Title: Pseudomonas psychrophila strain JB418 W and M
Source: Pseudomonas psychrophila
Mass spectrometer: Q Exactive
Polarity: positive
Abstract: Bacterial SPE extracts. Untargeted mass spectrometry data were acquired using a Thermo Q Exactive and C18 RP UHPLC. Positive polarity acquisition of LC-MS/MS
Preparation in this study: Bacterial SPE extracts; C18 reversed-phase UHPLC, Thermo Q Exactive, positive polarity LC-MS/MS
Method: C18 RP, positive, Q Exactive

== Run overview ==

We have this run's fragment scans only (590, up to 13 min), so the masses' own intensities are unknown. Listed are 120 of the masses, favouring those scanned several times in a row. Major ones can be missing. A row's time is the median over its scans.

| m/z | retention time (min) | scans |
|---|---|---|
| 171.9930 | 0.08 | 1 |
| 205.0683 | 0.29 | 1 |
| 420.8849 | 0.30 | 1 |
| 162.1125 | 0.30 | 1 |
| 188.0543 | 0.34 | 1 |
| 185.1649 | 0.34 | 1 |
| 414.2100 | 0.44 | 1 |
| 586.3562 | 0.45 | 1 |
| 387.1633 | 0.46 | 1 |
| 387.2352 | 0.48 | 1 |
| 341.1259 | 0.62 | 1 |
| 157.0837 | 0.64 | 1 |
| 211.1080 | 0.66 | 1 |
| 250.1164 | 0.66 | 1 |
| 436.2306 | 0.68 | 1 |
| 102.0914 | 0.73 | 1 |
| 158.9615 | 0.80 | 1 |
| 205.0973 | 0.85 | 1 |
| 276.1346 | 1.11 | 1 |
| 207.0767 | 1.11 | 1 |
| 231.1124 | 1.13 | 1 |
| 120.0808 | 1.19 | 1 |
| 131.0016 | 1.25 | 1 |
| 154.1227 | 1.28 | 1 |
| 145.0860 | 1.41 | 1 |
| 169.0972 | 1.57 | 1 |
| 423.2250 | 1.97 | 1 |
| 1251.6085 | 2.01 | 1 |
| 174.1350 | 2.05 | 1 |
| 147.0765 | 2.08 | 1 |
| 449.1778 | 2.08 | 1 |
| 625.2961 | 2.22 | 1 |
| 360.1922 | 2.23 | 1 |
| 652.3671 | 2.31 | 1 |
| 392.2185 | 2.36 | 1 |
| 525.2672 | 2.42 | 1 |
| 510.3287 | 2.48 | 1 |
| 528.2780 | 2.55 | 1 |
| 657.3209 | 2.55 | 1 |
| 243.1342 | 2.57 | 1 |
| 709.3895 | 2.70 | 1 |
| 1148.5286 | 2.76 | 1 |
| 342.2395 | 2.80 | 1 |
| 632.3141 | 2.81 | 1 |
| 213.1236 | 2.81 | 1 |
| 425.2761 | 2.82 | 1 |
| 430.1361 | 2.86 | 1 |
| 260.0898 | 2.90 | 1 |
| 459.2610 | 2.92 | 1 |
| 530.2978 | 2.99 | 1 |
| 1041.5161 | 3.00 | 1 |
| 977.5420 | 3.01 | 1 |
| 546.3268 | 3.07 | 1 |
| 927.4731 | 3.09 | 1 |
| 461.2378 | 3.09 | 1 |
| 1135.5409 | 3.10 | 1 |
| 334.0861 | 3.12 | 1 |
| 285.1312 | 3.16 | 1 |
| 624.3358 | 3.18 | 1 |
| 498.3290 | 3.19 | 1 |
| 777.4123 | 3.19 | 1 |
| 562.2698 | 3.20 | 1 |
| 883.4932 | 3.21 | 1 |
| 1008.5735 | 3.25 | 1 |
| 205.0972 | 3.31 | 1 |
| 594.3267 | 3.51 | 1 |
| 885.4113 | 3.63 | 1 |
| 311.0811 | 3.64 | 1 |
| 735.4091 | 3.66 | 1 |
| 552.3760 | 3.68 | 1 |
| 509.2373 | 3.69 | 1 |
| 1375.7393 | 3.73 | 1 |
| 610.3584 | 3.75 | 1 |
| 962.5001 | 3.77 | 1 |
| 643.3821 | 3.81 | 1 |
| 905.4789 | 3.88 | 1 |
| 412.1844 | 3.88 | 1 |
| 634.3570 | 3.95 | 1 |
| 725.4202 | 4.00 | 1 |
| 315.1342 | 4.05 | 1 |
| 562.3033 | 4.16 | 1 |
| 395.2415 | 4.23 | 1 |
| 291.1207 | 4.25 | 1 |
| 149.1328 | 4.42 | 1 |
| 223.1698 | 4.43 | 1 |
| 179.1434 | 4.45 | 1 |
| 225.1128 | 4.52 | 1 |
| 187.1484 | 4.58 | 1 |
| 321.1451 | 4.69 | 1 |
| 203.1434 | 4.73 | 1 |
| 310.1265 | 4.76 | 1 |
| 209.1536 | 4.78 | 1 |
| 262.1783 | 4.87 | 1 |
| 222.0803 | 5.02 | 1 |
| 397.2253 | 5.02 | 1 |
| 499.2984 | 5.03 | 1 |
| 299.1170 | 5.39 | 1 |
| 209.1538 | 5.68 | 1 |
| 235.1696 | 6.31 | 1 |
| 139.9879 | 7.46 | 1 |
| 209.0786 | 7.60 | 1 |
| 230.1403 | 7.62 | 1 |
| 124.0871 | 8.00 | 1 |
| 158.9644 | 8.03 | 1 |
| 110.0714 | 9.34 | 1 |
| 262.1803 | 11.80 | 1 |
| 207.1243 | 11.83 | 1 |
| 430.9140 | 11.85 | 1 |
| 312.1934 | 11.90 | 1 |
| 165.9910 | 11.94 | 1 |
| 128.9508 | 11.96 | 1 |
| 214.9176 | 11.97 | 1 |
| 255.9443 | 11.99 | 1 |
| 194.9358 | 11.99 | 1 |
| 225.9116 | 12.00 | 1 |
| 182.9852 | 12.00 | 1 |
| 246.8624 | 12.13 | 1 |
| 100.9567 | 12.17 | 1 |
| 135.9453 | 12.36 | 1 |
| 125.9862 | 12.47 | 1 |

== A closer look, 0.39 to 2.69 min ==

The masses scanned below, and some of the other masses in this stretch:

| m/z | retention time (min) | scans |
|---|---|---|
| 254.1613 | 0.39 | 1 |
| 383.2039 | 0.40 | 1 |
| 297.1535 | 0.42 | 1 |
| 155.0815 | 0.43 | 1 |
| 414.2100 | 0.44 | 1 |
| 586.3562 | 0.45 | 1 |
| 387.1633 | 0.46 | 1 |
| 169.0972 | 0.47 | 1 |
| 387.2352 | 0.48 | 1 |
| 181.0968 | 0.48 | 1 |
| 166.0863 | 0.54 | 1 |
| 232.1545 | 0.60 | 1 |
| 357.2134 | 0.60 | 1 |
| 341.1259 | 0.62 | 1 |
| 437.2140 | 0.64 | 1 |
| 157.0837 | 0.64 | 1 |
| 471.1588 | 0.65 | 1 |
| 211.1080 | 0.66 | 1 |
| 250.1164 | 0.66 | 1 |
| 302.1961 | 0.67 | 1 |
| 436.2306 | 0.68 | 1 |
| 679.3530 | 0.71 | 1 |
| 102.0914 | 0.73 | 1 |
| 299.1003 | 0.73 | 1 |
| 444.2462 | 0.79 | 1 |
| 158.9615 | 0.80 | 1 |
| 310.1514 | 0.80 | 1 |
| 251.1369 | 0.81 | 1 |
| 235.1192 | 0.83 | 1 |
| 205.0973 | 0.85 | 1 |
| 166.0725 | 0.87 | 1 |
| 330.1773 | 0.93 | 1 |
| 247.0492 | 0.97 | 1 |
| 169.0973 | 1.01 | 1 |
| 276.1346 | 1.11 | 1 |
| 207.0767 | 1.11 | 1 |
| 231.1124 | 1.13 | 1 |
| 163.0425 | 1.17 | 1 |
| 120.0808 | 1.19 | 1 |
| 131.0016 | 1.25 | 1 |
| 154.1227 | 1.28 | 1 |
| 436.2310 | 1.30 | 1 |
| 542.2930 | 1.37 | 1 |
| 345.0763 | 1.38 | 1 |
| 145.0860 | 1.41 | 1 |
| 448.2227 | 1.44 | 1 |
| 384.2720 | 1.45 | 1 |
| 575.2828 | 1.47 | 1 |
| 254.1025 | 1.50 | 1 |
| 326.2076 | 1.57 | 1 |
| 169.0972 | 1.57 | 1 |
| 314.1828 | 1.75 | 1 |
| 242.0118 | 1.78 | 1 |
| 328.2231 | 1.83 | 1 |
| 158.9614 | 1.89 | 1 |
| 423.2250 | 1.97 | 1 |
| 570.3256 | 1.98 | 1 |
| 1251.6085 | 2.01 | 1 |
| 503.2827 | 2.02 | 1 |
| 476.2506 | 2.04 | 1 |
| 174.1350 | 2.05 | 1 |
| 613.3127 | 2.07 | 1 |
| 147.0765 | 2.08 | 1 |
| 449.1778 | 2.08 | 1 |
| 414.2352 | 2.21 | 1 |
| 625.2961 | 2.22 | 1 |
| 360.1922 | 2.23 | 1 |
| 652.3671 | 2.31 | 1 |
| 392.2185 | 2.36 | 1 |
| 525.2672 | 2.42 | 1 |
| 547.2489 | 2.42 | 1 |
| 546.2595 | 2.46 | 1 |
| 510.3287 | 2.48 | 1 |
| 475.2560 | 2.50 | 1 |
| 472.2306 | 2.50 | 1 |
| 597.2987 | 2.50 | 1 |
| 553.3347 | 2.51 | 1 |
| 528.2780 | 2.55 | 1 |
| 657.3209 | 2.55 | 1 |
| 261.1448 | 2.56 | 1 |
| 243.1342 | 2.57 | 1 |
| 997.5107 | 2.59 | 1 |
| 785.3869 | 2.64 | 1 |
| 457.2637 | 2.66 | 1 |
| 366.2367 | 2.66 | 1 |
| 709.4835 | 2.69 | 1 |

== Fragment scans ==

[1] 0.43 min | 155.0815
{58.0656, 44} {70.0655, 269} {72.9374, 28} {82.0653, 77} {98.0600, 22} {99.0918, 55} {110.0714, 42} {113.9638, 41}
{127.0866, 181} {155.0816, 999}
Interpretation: Likely Cyclo-prolylglycine, O=C1NCC(=O)N2CCCC12 or a close isomer (C7H10N2O2, [M+H]+). Confidence 0.88. Class: Carboxylic acids and derivatives.
Fragment ions:
  58.0656 C3H8N+
  70.0655 C4H8N+
  82.0653 C5H8N+
  98.0600 C5H8NO+
  99.0918 C5H11N2+
  127.0866 C6H11N2O+
  155.0816 C7H11N2O2+ precursor

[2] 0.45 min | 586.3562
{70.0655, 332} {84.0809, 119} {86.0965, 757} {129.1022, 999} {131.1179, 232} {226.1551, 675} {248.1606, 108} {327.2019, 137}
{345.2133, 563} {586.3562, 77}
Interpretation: C26H48N7O8+; most likely C26H47N7O8 as [M+H]+. No structure assigned. Confidence 1.00.
Fragment ions:
  70.0655 C4H8N+
  84.0809 C5H10N+
  86.0965 C5H12N+
  129.1022 C6H13N2O+
  131.1179 C6H15N2O+
  226.1551 C11H20N3O2+
  248.1606 C10H22N3O4+
  345.2133 C15H29N4O5+
  586.3562 C26H48N7O8+ precursor

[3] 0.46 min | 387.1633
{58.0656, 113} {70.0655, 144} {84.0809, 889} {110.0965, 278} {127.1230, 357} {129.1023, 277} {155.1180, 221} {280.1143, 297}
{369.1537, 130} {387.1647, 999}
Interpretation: Neutral losses: H2O to 369.1537. Small ions: 155.1180 C8H15N2O+, 129.1023 C6H13N2O+, 127.1230 C7H15N2+, 110.0965 C7H12N+, 84.0809 C5H10N+, 70.0655 C4H8N+, 58.0656 C3H8N+. Often a marker: 84.0809 (lysine or pipecolate immonium), 70.0655 (proline immonium); isomers are possible. Formula: undetermined. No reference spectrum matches.

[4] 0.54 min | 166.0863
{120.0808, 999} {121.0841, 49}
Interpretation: [M+H]+, C9H11NO2, c1(CC(N)C(=O)O)ccccc1, Phenylalanine [level 2]. Belongs to Organic acids and derivatives > Carboxylic acids and derivatives.
Fragment ions:
  120.0808 C8H10N+

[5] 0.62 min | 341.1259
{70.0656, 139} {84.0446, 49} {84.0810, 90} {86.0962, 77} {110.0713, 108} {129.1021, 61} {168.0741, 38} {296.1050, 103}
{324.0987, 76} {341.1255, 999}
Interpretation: C12H22N4NaO4S+; most likely C12H22N4O4S as [M+Na]+. No structure assigned. Confidence 0.97. Class: Carboxylic acids and derivatives.
Fragment ions:
  70.0656 C4H8N+
  84.0446 C4H6NO+
  84.0810 C5H10N+
  86.0962 C5H12N+
  110.0713 C5H8N3+
  129.1021 C6H13N2O+
  168.0741 C5H11N3NaO2+
  296.1050 C11H19N3NaO3S+
  324.0987 C12H19N3NaO4S+
  341.1255 C12H22N4NaO4S+ precursor
Ranked candidates for C12H22N4O4S [M+Na]+:
  CSCCC(NC(C)=O)C(=O)NC(CCC(N)=O)C(N)=O (in silico): 0.12
  something else: 0.88

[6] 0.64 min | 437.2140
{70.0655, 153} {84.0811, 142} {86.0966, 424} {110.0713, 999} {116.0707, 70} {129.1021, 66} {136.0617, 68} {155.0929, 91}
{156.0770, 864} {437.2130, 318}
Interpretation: Ion formula C19H29N6O6+; adduct and structure open. Confidence 0.96. Class: Polypeptides.
Fragment ions:
  70.0655 C4H8N+
  84.0811 C5H10N+
  86.0966 C5H12N+
  110.0713 C5H8N3+
  116.0707 C5H10NO2+
  129.1021 C6H13N2O+
  136.0617 C5H6N5+
  155.0929 C6H11N4O+
  156.0770 C6H10N3O2+
  437.2130 C19H29N6O6+ precursor

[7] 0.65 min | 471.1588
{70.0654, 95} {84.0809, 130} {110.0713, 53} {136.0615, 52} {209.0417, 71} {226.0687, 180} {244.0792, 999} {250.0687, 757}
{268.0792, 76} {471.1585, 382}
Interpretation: C18H28N2NaO11+; most likely C18H28N2O11 as [M+Na]+. No structure assigned. Confidence 0.97. Class: Organooxygen compounds.
Fragment ions:
  70.0654 C4H8N+
  84.0809 C5H10N+
  136.0615 C4H10NO4+
  209.0417 C8H10NaO5+
  226.0687 C8H13NNaO5+
  244.0792 C8H15NNaO6+
  250.0687 C10H13NNaO5+
  268.0792 C10H15NNaO6+
  471.1585 C18H28N2NaO11+ precursor

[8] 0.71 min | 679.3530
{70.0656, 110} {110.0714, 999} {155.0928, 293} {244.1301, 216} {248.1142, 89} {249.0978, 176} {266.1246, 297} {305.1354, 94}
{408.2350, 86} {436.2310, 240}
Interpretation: C29H47N10O9+; most likely C29H46N10O9 as [M+H]+. No structure assigned. Confidence 0.96. Class: Polypeptides.
Fragment ions:
  70.0656 C4H8N+
  110.0714 C5H8N3+
  155.0928 C6H11N4O+
  248.1142 C11H14N5O2+
  266.1246 C11H16N5O3+
  436.2310 C19H30N7O5+

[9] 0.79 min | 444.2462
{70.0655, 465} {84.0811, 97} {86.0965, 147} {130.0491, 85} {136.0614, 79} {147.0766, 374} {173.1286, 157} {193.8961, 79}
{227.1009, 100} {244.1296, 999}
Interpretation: C19H34N5O7+; most likely C19H33N5O7 as [M+H]+. No structure assigned. Confidence 0.95.
Fragment ions:
  70.0655 C4H8N+
  84.0811 C5H10N+
  86.0965 C5H12N+
  130.0491 C5H8NO3+
  147.0766 C5H11N2O3+
  173.1286 C8H17N2O2+
  244.1296 C10H18N3O4+

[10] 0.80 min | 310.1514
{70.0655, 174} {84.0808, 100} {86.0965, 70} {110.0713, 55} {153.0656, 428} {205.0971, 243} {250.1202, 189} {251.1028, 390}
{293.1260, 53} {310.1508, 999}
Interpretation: C13H20N5O4+; most likely C13H19N5O4 as [M+H]+. No structure assigned. Confidence 0.93. Class: Carboxylic acids and derivatives.
Fragment ions:
  70.0655 C4H8N+
  84.0808 C5H10N+
  86.0965 C5H12N+
  110.0713 C5H8N3+
  153.0656 C7H9N2O2+
  205.0971 C11H13N2O2+
  251.1028 C12H15N2O4+
  310.1508 C13H20N5O4+ precursor

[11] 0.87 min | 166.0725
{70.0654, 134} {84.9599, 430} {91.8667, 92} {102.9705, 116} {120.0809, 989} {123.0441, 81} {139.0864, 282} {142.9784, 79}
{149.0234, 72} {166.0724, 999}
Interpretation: Ion formula probably C6H8N5O+. The call may need more than this one scan. Some main peaks are unassigned, so the spectrum may be mixed.

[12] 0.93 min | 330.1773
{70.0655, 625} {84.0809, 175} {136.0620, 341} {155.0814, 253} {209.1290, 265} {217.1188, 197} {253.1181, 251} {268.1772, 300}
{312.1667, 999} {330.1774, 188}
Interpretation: Ion formula C13H24N5O5+; adduct and structure open. Confidence 0.99.
Fragment ions:
  70.0655 C4H8N+
  84.0809 C5H10N+
  136.0620 C5H6N5+
  155.0814 C7H11N2O2+
  209.1290 C11H17N2O2+
  217.1188 C9H17N2O4+
  253.1181 C12H17N2O4+
  268.1772 C12H22N5O2+
  312.1667 C13H22N5O4+
  330.1774 C13H24N5O5+ precursor

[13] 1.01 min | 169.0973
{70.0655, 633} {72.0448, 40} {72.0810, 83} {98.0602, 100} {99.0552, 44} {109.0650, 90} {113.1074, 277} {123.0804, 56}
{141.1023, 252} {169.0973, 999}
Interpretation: Ion formula C8H13N2O2+; adduct and structure open. Confidence 1.00. Class: Carboxylic acids and derivatives.
Fragment ions:
  70.0655 C4H8N+
  72.0448 C3H6NO+
  72.0810 C4H10N+
  98.0602 C5H8NO+
  99.0552 C4H7N2O+
  109.0650 C7H9O+
  113.1074 C6H13N2+
  141.1023 C7H13N2O+
  169.0973 C8H13N2O2+ precursor

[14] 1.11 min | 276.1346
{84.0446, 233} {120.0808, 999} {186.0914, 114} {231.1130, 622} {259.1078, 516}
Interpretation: Ion formula C14H18N3O3+; adduct and structure open. Confidence 1.00. Class: Carboxylic acids and derivatives.
Fragment ions:
  84.0446 C4H6NO+
  120.0808 C8H10N+
  186.0914 C12H12NO+
  231.1130 C13H15N2O2+
  259.1078 C14H15N2O3+

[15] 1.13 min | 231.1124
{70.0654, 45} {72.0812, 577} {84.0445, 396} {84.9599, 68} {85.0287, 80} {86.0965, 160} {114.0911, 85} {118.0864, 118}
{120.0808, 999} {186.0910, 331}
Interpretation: Ion formula C13H15N2O2+; adduct and structure open. Confidence 1.00. Class: Carboxylic acids and derivatives.
Fragment ions:
  70.0654 C4H8N+
  72.0812 C4H10N+
  84.0445 C4H6NO+
  85.0287 C4H5O2+
  120.0808 C8H10N+
  186.0910 C12H12NO+

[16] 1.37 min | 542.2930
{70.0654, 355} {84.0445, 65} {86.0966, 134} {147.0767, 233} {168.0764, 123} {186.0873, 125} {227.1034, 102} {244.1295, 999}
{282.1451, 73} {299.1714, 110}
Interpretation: C23H40N7O8+; most likely C23H39N7O8 as [M+H]+. No structure assigned. Confidence 0.97. Class: Polypeptides.
Fragment ions:
  70.0654 C4H8N+
  84.0445 C4H6NO+
  86.0966 C5H12N+
  147.0767 C5H11N2O3+
  168.0764 C7H10N3O2+
  186.0873 C7H12N3O3+
  244.1295 C10H18N3O4+
  282.1451 C13H20N3O4+
  299.1714 C13H23N4O4+
Ranked candidates for C23H39N7O8 [M+H]+:
  CC(C)CC(NC(=O)CNC(=O)C(N)CCC(N)=O)C(=O)N1CCCC1C(=O)NC(CCC(N)=O)C(=O)O (in silico): 0.10
  CCC(C)C(NC(=O)CNC(=O)C(N)CCC(N)=O)C(=O)N1CCCC1C(=O)NC(CCC(N)=O)C(=O)O (in silico): 0.03
  something else: 0.87

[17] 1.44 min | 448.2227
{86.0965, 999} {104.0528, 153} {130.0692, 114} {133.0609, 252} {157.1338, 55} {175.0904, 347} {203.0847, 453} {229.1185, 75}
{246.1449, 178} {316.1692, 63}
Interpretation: C18H34N5O6S+; most likely C18H33N5O6S as [M+H]+. No structure assigned. Confidence 1.00.
Fragment ions:
  86.0965 C5H12N+
  104.0528 C4H10NS+
  130.0692 C6H12NS+
  133.0609 C4H9N2O3+
  157.1338 C8H17N2O+
  175.0904 C7H15N2OS+
  229.1185 C10H17N2O4+
  246.1449 C10H20N3O4+
  316.1692 C14H26N3O3S+

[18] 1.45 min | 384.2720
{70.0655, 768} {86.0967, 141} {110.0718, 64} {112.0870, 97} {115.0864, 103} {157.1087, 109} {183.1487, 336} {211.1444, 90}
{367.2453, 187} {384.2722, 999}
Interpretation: C17H34N7O3+; most likely C17H33N7O3 as [M+H]+. No structure assigned. Confidence 0.98. Class: Polypeptides.
Fragment ions:
  70.0655 C4H8N+
  86.0967 C5H12N+
  110.0718 C5H8N3+
  112.0870 C5H10N3+
  115.0864 C5H11N2O+
  157.1087 C6H13N4O+
  183.1487 C10H19N2O+
  211.1444 C11H19N2O2+
  367.2453 C17H31N6O3+
  384.2722 C17H34N7O3+ precursor
Ranked candidates for C17H33N7O3 [M+H]+:
  CCC(C)C(NC(=O)C1CCCN1)C(=O)NC(CCCNC(=N)N)C(N)=O (in silico): 0.10
  CC(C)CC(NC(=O)C1CCCN1)C(=O)NC(CCCNC(=N)N)C(N)=O (in silico): 0.03
  something else: 0.87

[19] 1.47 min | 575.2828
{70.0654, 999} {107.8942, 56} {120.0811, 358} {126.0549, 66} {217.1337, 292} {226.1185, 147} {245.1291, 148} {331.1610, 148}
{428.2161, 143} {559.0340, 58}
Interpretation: C27H39N6O8+; most likely C27H38N6O8 as [M+H]+. No structure assigned. Confidence 0.99. Class: Polypeptides.
Fragment ions:
  70.0654 C4H8N+
  120.0811 C8H10N+
  126.0549 C6H8NO2+
  217.1337 C13H17N2O+
  226.1185 C10H16N3O3+
  245.1291 C14H17N2O2+
  331.1610 C13H23N4O6+
Ranked candidates for C27H38N6O8 [M+H]+:
  NC(=O)CCC(NC(=O)C1CCCN1C(=O)C1CCCN1C(=O)C(N)Cc1ccccc1)C(=O)NC(CO)C(=O)O: 0.54
  something else: 0.46

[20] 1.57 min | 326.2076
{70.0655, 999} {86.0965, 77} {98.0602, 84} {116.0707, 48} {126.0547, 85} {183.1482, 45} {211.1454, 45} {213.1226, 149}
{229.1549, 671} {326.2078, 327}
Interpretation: C16H28N3O4+; most likely C16H27N3O4 as [M+H]+. No structure assigned. Confidence 0.96.
Fragment ions:
  70.0655 C4H8N+
  86.0965 C5H12N+
  98.0602 C5H8NO+
  116.0707 C5H10NO2+
  126.0547 C6H8NO2+
  213.1226 C10H17N2O3+
  229.1549 C11H21N2O3+
  326.2078 C16H28N3O4+ precursor
Ranked candidates for C16H27N3O4 [M+H]+:
  Pro-Ile-Pro, CCC(C)C(NC(=O)C1CCCN1)C(=O)N1CCCC1C(=O)O: 0.10
  Ile-Pro-Pro, CCC(C)C(N)C(=O)N1CCCC1C(=O)N1CCCC1C(=O)O: 0.08
  Pro-Leu-Pro, CC(C)CC(NC(=O)C1CCCN1)C(=O)N1CCCC1C(=O)O: 0.07
  something else: 0.75

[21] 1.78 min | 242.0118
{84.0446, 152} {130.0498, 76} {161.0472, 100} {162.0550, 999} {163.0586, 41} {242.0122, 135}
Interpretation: C9H8NO5S+; most likely C9H7NO5S as [M+H]+. No structure assigned. Confidence 0.99.
Fragment ions:
  162.0550 C9H8NO2+
  242.0122 C9H8NO5S+ precursor
Ranked candidates for C9H7NO5S [M+H]+:
  (8-hydroxyquinolin-5-yl) hydrogen sulfate, O=S(=O)(O)Oc1ccc(O)c2ncccc12: 0.18
  something else: 0.82

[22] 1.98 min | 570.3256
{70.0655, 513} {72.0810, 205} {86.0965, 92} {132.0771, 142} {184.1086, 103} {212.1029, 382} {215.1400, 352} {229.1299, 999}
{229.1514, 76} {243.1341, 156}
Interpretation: C25H44N7O8+; most likely C25H43N7O8 as [M+H]+. No structure assigned. Confidence 0.99. Class: Polypeptides.
Fragment ions:
  70.0655 C4H8N+
  72.0810 C4H10N+
  86.0965 C5H12N+
  132.0771 C4H10N3O2+
  184.1086 C8H14N3O2+
  212.1029 C9H14N3O3+
  215.1400 C10H19N2O3+
  229.1299 C9H17N4O3+
  243.1341 C11H19N2O4+

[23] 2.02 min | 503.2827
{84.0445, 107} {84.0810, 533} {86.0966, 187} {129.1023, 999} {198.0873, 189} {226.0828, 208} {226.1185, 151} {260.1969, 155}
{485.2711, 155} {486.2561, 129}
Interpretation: C21H39N6O8+; most likely C21H38N6O8 as [M+H]+. No structure assigned. Confidence 0.99.
Fragment ions:
  84.0445 C4H6NO+
  84.0810 C5H10N+
  86.0966 C5H12N+
  129.1023 C6H13N2O+
  198.0873 C8H12N3O3+
  226.0828 C9H12N3O4+
  226.1185 C10H16N3O3+
  260.1969 C12H26N3O3+
  485.2711 C21H37N6O7+
  486.2561 C21H36N5O8+
Ranked candidates for C21H38N6O8 [M+H]+:
  CC(C)CC(NC(=O)C(CCCCN)NC(=O)C(CC(=O)O)NC(=O)C(N)CCC(N)=O)C(=O)O (in silico): 0.13
  CCC(C)C(NC(=O)C(CCCCN)NC(=O)C(CC(=O)O)NC(=O)C(N)CCC(N)=O)C(=O)O (in silico): 0.04
  something else: 0.83

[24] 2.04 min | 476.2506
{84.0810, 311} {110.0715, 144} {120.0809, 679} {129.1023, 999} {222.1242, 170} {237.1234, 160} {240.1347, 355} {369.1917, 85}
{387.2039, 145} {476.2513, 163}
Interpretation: Ion formula C23H34N5O6+; adduct and structure open. Confidence 0.98. Class: Polypeptides.
Fragment ions:
  84.0810 C5H10N+
  110.0715 C5H8N3+
  120.0809 C8H10N+
  129.1023 C6H13N2O+
  222.1242 C11H16N3O2+
  237.1234 C12H17N2O3+
  240.1347 C11H18N3O3+
  369.1917 C20H25N4O3+
  387.2039 C20H27N4O4+
  476.2513 C23H34N5O6+ precursor

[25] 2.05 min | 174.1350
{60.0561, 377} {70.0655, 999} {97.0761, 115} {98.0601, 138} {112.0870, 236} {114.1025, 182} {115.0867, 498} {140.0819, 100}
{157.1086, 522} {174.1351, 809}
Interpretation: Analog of Arginine (N=C(N)NCCCC(N)C(=O)O); mass difference -0.9840, +HN -O. So [M+H]+ of C6H15N5O. Most simply O replaced by NH (such as acid to amide), position undetermined. The scaffold is a hypothesis.
Fragment ions:
  70.0655 C4H8N+
  97.0761 C5H9N2+
  112.0870 C5H10N3+
  114.1025 C5H12N3+
  115.0867 C5H11N2O+
  157.1086 C6H13N4O+
  174.1351 C6H16N5O+ precursor

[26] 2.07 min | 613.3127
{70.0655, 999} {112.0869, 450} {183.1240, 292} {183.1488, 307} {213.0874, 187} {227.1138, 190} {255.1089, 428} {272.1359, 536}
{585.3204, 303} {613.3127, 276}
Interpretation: Small ions: 112.0869 C5H10N3+, 70.0655 C4H8N+. Often a marker: 70.0655 (proline immonium); isomers are possible. Formula: undetermined. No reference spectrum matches.

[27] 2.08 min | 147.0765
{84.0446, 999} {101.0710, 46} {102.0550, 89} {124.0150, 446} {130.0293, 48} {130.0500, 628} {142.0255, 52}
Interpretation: [M+H]+, C5H10N2O3, N=C(O)CCC(N)C(=O)O, Glutamine [level 2]. Belongs to Organic acids and derivatives > Carboxylic acids and derivatives.
Fragment ions:
  84.0446 C4H6NO+
  101.0710 C4H9N2O+
  102.0550 C4H8NO2+
  130.0500 C5H8NO3+

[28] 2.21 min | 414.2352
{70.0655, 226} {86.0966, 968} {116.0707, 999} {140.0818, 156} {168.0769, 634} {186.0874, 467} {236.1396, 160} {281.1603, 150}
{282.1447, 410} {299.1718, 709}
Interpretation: C18H32N5O6+; most likely C18H31N5O6 as [M+H]+. No structure assigned. Confidence 1.00. Class: Polypeptides.
Fragment ions:
  70.0655 C4H8N+
  86.0966 C5H12N+
  116.0707 C5H10NO2+
  140.0818 C6H10N3O+
  168.0769 C7H10N3O2+
  186.0874 C7H12N3O3+
  236.1396 C12H18N3O2+
  281.1603 C13H21N4O3+
  282.1447 C13H20N3O4+
  299.1718 C13H23N4O4+

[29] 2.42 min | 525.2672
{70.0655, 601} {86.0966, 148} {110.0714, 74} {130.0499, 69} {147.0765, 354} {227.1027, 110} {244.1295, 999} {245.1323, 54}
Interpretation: Ion formula C23H37N6O8+; adduct and structure open. Confidence 0.94. Class: Polypeptides.
Fragment ions:
  70.0655 C4H8N+
  86.0966 C5H12N+
  110.0714 C5H8N3+
  130.0499 C5H8NO3+
  147.0765 C5H11N2O3+
  227.1027 C10H15N2O4+
  244.1295 C10H18N3O4+

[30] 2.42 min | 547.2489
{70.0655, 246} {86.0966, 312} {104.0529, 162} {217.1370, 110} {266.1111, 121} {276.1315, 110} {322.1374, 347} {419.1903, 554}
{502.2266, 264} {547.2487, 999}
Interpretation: Ion formula C23H36N6NaO8+; adduct and structure open. Confidence 0.99. Class: Polypeptides.
Fragment ions:
  70.0655 C4H8N+
  86.0966 C5H12N+
  266.1111 C10H17N3NaO4+
  276.1315 C12H19N3NaO3+
  322.1374 C13H21N3NaO5+
  419.1903 C18H28N4NaO6+
  502.2266 C22H33N5NaO7+
  547.2487 C23H36N6NaO8+ precursor

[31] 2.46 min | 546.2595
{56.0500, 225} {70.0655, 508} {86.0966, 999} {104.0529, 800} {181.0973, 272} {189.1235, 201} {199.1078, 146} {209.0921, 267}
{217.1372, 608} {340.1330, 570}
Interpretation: C23H40N5O8S+; most likely C23H39N5O8S as [M+H]+. No structure assigned. Confidence 0.98. Class: Polypeptides.
Fragment ions:
  56.0500 C3H6N+
  70.0655 C4H8N+
  86.0966 C5H12N+
  104.0529 C4H10NS+
  181.0973 C9H13N2O2+
  189.1235 C8H17N2O3+
  199.1078 C9H15N2O3+
  209.0921 C10H13N2O3+
  217.1372 C10H21N2OS+
  340.1330 C15H22N3O4S+
Ranked candidates for C23H39N5O8S [M+H]+:
  CSCCC(NC(=O)C1CCCN1C(=O)C(N)CCC(=O)O)C(=O)NC(CC(C)C)C(=O)NCC(=O)O (in silico): 0.12
  CCC(C)C(NC(=O)C(CCSC)NC(=O)C1CCCN1C(=O)C(N)CCC(=O)O)C(=O)NCC(=O)O (in silico): 0.04
  something else: 0.84

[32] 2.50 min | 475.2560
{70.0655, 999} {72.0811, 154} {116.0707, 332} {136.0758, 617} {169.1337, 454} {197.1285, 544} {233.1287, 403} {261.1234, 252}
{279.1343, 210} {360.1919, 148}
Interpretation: C24H35N4O6+; most likely C24H34N4O6 as [M+H]+. No structure assigned. Confidence 1.00. Class: Polypeptides.
Fragment ions:
  70.0655 C4H8N+
  72.0811 C4H10N+
  116.0707 C5H10NO2+
  136.0758 C8H10NO+
  169.1337 C9H17N2O+
  197.1285 C10H17N2O2+
  233.1287 C13H17N2O2+
  261.1234 C14H17N2O3+
  279.1343 C14H19N2O4+
  360.1919 C19H26N3O4+
Ranked candidates for C24H34N4O6 [M+H]+:
  CC(C)C(N)C(=O)N1CCCC1C(=O)NC(Cc1ccc(O)cc1)C(=O)N1CCCC1C(=O)O (in silico): 0.22
  something else: 0.78

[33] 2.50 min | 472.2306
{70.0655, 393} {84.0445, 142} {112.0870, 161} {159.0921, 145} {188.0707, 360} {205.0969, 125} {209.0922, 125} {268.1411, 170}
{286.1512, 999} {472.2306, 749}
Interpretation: C22H30N7O5+; most likely C22H29N7O5 as [M+H]+. No structure assigned. Confidence 0.99. Class: Carboxylic acids and derivatives.
Fragment ions:
  70.0655 C4H8N+
  84.0445 C4H6NO+
  112.0870 C5H10N3+
  159.0921 C10H11N2+
  188.0707 C11H10NO2+
  205.0969 C11H13N2O2+
  209.0922 C10H13N2O3+
  268.1411 C11H18N5O3+
  286.1512 C11H20N5O4+
  472.2306 C22H30N7O5+ precursor

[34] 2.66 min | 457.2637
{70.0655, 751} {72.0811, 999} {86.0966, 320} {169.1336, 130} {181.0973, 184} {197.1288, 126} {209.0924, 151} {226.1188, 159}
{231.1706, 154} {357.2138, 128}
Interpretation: Small ions: 169.1336 C9H17N2O+, 86.0966 C5H12N+, 72.0811 C4H10N+, 70.0655 C4H8N+. Often a marker: 86.0966 (leucine or isoleucine immonium), 70.0655 (proline immonium); isomers are possible. Formula: undetermined. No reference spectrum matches.

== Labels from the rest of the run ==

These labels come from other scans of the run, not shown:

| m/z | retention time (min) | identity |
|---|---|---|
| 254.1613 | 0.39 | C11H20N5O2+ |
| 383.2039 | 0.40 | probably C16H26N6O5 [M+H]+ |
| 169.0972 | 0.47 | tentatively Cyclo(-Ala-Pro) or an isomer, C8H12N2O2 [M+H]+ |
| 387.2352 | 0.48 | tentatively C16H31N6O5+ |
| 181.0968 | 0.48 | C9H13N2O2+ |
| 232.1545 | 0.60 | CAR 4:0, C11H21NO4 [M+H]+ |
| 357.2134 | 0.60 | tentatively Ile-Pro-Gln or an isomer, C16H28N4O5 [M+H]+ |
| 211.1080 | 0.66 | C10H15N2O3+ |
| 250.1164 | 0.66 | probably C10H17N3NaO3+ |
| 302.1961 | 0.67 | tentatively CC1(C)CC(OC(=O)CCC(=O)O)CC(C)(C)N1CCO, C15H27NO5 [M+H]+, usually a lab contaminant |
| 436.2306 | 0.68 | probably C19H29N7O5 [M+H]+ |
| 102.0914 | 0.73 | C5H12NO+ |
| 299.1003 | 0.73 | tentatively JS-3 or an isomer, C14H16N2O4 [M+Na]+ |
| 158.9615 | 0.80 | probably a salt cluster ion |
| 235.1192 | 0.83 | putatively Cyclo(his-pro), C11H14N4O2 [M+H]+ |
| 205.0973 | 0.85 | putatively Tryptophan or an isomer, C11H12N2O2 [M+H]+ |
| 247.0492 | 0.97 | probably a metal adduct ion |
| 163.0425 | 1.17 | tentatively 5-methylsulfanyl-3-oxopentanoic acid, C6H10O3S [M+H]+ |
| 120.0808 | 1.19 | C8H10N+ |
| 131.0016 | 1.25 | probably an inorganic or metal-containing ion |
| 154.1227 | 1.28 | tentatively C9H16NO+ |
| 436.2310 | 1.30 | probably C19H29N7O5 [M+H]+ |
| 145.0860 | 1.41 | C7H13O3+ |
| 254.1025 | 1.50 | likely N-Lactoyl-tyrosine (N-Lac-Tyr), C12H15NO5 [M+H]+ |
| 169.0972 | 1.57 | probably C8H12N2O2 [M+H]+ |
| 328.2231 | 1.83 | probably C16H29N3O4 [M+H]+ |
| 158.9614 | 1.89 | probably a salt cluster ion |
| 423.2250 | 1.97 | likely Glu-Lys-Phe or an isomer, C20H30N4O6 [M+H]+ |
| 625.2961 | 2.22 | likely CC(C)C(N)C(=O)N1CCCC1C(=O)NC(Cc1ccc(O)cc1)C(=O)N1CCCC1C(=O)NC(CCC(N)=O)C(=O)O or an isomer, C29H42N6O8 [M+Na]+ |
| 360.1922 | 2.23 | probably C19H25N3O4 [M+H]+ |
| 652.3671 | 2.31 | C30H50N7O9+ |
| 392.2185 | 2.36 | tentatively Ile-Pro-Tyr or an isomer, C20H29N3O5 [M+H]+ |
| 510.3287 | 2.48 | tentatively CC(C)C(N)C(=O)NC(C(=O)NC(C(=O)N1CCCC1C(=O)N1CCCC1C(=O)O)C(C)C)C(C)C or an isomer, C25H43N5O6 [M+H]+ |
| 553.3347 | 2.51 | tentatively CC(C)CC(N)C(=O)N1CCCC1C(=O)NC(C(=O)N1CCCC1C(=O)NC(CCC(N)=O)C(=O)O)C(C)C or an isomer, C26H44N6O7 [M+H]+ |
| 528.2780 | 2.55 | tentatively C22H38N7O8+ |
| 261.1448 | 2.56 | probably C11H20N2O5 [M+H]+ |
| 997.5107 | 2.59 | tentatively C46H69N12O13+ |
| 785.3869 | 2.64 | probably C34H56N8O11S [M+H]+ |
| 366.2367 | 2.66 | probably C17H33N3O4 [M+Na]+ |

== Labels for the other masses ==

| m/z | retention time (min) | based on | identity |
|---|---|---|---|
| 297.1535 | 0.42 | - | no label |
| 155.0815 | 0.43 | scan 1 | likely Cyclo-prolylglycine or an isomer, C7H10N2O2 [M+H]+ |
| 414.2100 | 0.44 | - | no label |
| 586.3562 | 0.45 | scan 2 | probably C26H47N7O8 [M+H]+ |
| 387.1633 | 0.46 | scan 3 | no label |
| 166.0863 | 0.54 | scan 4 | putatively Phenylalanine, C9H11NO2 [M+H]+ |
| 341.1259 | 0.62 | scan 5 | probably C12H22N4O4S [M+Na]+ |
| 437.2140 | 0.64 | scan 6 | C19H29N6O6+ |
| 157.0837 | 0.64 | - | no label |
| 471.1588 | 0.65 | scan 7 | probably C18H28N2O11 [M+Na]+ |
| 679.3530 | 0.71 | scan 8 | probably C29H46N10O9 [M+H]+ |
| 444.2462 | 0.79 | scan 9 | probably C19H33N5O7 [M+H]+ |
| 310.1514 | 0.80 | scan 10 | probably C13H19N5O4 [M+H]+ |
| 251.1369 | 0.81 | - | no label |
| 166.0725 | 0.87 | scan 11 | tentatively C6H8N5O+ (the spectrum may be mixed) |
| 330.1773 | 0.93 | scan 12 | C13H24N5O5+ |
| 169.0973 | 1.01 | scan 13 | C8H13N2O2+ |
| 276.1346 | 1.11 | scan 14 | C14H18N3O3+ |
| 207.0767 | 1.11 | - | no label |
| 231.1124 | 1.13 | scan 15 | C13H15N2O2+ |
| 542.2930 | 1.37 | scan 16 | probably C23H39N7O8 [M+H]+ |
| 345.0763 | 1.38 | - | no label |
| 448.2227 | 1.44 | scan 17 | probably C18H33N5O6S [M+H]+ |
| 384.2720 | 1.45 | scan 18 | probably C17H33N7O3 [M+H]+ |
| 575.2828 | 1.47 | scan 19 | probably C27H38N6O8 [M+H]+ |
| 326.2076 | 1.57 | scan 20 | probably C16H27N3O4 [M+H]+ |
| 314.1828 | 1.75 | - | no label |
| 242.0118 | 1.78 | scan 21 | probably C9H7NO5S [M+H]+ |
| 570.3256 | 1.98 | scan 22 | probably C25H43N7O8 [M+H]+ |
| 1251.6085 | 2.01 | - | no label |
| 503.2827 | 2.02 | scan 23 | probably C21H38N6O8 [M+H]+ |
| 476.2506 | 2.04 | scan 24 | C23H34N5O6+ |
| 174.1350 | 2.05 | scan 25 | probably C6H15N5O [M+H]+ |
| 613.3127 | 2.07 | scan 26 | no label |
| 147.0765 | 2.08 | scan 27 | putatively Glutamine, C5H10N2O3 [M+H]+ |
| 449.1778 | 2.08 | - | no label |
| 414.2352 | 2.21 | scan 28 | probably C18H31N5O6 [M+H]+ |
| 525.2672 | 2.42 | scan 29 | C23H37N6O8+ |
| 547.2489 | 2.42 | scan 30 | C23H36N6NaO8+ |
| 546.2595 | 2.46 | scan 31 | probably C23H39N5O8S [M+H]+ |
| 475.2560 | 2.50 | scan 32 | probably C24H34N4O6 [M+H]+ |
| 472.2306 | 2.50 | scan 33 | probably C22H29N7O5 [M+H]+ |
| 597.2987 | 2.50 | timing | probably [M+2Na-H]+ of the molecule that gives 553.3347 (C26H44N6O7) |
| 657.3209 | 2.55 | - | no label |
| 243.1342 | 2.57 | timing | probably [M+H-H2O]+ of the molecule that gives 261.1448 (C11H20N2O5) |
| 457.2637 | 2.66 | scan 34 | no label |
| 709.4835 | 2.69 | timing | probably [2M+Na]+ of the molecule that gives 366.2367 (C17H33N3O4) |

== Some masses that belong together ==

- At 2.51 min, 2 masses probably come from one molecule, tentatively CC(C)CC(N)C(=O)N1CCCC1C(=O)NC(C(=O)N1CCCC1C(=O)NC(CCC(N)=O)C(=O)O)C(C)C or an isomer (C26H44N6O7): 553.3347 [M+H]+ and 597.2987 [M+2Na-H]+.
- At 2.56 min, 2 masses probably come from one molecule, C11H20N2O5: 261.1448 [M+H]+ and 243.1342 [M+H-H2O]+.
- At 2.66 min, 2 masses probably come from one molecule, C17H33N3O4: 366.2367 [M+Na]+ and 709.4835 [2M+Na]+.